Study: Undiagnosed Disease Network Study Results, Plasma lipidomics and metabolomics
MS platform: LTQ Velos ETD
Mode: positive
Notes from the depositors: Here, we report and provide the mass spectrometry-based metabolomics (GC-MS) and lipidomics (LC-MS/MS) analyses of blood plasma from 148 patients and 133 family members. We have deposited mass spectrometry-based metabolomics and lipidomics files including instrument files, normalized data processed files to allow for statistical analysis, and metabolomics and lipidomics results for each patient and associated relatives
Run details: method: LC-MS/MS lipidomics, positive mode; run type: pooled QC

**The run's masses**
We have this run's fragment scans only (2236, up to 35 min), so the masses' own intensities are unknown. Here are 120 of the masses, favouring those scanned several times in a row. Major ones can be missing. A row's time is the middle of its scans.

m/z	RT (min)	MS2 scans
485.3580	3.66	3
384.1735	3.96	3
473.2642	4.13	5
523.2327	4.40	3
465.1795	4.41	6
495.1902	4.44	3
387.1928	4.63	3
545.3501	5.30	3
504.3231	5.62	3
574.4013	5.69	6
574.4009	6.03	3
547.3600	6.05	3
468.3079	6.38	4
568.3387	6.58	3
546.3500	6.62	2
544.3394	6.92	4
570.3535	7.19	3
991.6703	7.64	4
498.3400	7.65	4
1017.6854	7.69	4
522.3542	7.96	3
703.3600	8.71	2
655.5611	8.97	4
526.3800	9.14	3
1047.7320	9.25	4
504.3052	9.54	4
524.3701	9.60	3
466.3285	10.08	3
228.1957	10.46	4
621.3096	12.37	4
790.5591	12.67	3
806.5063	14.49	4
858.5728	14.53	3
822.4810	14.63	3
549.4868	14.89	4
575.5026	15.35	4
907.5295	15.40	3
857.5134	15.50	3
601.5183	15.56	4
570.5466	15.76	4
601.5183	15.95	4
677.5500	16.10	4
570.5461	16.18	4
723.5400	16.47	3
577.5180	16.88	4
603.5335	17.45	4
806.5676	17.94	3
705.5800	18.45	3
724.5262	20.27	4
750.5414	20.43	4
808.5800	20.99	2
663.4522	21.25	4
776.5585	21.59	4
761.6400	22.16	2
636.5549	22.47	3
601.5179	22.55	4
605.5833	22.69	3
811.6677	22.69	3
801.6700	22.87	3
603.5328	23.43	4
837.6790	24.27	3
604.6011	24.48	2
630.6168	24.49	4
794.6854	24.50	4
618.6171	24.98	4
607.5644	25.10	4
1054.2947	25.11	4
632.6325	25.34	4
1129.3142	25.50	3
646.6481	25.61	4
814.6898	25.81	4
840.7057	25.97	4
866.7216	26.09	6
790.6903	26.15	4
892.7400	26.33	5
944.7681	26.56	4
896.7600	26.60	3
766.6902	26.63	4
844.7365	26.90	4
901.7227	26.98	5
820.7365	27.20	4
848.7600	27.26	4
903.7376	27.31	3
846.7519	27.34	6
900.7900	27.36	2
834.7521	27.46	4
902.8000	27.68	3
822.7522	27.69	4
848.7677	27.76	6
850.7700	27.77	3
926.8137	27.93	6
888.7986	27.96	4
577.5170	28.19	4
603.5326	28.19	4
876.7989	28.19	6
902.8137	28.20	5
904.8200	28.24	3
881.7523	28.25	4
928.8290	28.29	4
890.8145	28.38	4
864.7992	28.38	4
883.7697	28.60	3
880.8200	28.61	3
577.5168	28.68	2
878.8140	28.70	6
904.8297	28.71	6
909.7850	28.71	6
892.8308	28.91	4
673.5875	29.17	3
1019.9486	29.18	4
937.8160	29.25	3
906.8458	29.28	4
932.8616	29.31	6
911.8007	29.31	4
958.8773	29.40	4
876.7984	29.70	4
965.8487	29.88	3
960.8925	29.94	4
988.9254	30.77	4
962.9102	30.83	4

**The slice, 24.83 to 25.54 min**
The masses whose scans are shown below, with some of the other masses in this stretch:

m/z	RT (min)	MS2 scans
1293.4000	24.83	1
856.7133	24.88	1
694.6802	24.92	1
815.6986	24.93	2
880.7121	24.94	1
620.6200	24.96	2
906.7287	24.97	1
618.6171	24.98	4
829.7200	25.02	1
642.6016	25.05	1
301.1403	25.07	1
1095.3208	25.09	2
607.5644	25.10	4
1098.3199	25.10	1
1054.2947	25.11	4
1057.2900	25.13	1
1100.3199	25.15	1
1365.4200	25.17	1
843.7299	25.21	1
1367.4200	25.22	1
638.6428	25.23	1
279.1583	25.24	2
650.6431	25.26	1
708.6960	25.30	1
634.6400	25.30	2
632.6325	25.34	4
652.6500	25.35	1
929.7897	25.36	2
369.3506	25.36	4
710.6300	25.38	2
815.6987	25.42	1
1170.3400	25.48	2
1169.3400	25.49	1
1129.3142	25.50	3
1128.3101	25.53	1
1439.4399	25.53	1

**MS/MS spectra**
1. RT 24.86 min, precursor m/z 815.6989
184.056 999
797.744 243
Ion formula probably C47H96N2O6P+. Much of the strong signal is not assigned to this ion.

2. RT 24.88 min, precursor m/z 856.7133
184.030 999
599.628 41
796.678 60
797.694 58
Ion formula probably C50H99NO7P+. A better scan would help confirm this.

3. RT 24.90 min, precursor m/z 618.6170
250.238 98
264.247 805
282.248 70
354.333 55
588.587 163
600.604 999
Ion formula probably C41H80NO2+. A better scan would help confirm this.

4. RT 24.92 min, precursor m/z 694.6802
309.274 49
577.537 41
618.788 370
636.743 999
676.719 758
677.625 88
Reads as inorganic or metal-containing ion.

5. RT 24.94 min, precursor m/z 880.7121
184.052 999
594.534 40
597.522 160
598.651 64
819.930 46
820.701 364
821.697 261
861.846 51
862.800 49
A weak lead: PC O-44:4, C52H98NO7P, [M+H]+. A better scan would help confirm this.
Annotated peaks: 597.522 C40H69O3+

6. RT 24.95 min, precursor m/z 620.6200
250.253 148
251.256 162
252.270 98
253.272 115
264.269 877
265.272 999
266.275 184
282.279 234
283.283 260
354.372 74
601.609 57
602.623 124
Ion formula probably C41H80NO2+. The selected precursor is its M+2 isotope peak.

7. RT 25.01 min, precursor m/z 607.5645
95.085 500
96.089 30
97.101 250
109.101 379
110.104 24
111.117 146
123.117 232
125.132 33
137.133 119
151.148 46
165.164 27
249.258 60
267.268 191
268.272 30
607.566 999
The ion is C39H75O4+. Class: Glycerolipids.
Annotated peaks: 95.085 C7H11+; 97.101 C7H13+; 109.101 C8H13+; 111.117 C8H15+; 123.117 C9H15+; 125.132 C9H17+; 137.133 C10H17+; 151.148 C11H19+; 165.164 C12H21+; 249.258 C18H33+; 267.268 C18H35O+; 607.566 C39H75O4+ (precursor)

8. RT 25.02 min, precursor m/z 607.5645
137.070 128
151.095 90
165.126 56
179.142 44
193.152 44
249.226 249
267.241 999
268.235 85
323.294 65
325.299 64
The ion is C39H75O4+. A better scan would help confirm this.

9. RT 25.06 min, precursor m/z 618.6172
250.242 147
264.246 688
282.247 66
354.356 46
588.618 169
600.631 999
The ion is C41H80NO2+. A better scan would help confirm this. Much of the strong signal is not assigned to this ion.

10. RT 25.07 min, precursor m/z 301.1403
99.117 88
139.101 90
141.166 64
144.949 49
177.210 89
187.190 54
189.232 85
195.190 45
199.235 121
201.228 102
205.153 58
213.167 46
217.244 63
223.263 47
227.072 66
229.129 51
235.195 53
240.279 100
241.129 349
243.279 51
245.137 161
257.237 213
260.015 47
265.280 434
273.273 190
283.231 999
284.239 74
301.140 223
Ion formula probably C16H22NaO4+. Much of the strong signal is not assigned to this ion.

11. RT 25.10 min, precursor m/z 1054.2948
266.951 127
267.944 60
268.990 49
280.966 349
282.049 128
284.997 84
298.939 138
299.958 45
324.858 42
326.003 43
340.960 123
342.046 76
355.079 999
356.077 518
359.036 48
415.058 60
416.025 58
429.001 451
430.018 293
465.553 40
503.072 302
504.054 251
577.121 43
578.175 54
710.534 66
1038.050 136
Reads as siloxane background ion. A better scan would help confirm this.

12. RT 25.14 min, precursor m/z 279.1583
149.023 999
Likely formula C16H22O4 ([M+H]+, ion C16H23O4+).
Chance of each structure for C16H22O4 [M+H]+: Diisobutyl phthalate, CC(C)COC(=O)c1ccccc1C(=O)OCC(C)C, p=0.29; Dibutyl phthalate, CCCCOC(=O)c1ccccc1C(=O)OCCCC, p=0.08; Octyl hydrogen phthalate, CCCCCCCCOC(=O)c1ccccc1C(=O)O, p=0.07; MEHP, CCCCC(CC)COC(=O)c1ccccc1C(=O)O, p=0.06; something else, p=0.50
Annotated peaks: 149.023 C8H5O3+

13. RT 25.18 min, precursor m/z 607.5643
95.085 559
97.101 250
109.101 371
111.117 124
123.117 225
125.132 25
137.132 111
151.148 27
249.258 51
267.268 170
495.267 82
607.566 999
The ion is C39H75O4+.
Annotated peaks: 95.085 C7H11+; 97.101 C7H13+; 109.101 C8H13+; 111.117 C8H15+; 123.117 C9H15+; 125.132 C9H17+; 137.132 C10H17+; 151.148 C11H19+; 249.258 C18H33+; 267.268 C18H35O+; 607.566 C39H75O4+ (precursor)

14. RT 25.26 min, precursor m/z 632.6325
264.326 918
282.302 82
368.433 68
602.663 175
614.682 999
Ion formula probably C42H82NO2+. A better scan would help confirm this. Much of the strong signal is not assigned to this ion.

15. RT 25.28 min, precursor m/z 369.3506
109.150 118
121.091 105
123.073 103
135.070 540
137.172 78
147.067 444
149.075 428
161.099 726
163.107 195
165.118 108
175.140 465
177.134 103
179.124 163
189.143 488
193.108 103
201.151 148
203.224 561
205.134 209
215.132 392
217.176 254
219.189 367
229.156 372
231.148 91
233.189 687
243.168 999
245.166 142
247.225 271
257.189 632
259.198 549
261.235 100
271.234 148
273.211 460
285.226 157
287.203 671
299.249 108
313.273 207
The ion is C27H45+. A better scan would help confirm this. Much of the strong signal is not assigned to this ion.

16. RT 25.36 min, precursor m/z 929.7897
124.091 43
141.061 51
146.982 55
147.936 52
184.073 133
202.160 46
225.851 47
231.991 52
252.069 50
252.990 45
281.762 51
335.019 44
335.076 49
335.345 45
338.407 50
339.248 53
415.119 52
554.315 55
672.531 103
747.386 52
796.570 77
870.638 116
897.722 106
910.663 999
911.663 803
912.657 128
Ion formula probably C57H105N2O7+. Another ion of the same compound would help confirm this.

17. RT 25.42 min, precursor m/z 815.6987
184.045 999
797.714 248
Ion formula probably C47H96N2O6P+. A better scan would help confirm this.

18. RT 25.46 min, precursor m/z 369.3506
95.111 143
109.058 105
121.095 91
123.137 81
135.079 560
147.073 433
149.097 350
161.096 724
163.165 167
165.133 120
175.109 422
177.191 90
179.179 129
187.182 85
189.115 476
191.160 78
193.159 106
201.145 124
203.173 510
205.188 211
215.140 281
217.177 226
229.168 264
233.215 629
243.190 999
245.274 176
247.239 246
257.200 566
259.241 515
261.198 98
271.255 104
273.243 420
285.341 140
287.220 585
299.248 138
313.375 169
Ion formula probably C27H45+. A better scan would help confirm this. Much of the strong signal is not assigned to this ion.

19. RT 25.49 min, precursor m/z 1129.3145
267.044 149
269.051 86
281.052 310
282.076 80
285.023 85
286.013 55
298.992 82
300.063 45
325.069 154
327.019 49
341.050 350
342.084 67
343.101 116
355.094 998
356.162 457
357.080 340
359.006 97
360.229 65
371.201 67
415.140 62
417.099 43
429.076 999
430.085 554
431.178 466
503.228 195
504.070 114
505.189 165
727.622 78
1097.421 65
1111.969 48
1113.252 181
Reads as siloxane background ion. A better scan would help confirm this.

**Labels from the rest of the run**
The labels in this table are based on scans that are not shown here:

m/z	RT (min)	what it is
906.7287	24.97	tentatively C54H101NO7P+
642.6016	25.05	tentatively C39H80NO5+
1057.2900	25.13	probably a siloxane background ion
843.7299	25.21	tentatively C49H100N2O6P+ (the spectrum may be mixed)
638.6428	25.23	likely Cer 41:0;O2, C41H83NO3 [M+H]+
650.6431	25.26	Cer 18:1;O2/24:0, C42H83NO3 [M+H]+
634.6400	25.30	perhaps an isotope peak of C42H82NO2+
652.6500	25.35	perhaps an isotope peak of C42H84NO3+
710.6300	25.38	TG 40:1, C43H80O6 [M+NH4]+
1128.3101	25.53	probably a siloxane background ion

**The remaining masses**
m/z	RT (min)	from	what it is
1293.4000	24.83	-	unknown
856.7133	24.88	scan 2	tentatively C50H99NO7P+
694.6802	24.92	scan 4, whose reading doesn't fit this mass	unknown
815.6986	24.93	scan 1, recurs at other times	tentatively C47H96N2O6P+ (the spectrum may be mixed) (perhaps background, or a peak's tail)
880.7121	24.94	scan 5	tentatively PC O-44:4, C52H98NO7P [M+H]+
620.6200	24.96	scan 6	perhaps an isotope peak of C41H80NO2+
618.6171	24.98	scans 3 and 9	tentatively C41H80NO2+
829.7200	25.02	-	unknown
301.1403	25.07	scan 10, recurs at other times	tentatively C16H22NaO4+ (the spectrum may be mixed) (perhaps background, or a peak's tail)
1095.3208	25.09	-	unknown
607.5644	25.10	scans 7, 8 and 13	C39H75O4+
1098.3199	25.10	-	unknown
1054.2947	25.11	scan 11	probably a siloxane background ion
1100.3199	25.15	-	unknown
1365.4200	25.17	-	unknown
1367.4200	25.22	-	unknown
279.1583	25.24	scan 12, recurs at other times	probably C16H22O4 [M+H]+ (perhaps background, or a peak's tail)
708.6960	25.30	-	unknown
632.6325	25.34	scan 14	tentatively C42H82NO2+ (the spectrum may be mixed)
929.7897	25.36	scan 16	tentatively C57H105N2O7+
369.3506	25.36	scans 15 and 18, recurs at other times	probably C27H45+ (the spectrum may be mixed) (perhaps background, or a peak's tail)
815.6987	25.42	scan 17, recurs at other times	tentatively C47H96N2O6P+ (perhaps background, or a peak's tail)
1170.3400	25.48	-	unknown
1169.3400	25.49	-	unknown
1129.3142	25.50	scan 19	probably a siloxane background ion
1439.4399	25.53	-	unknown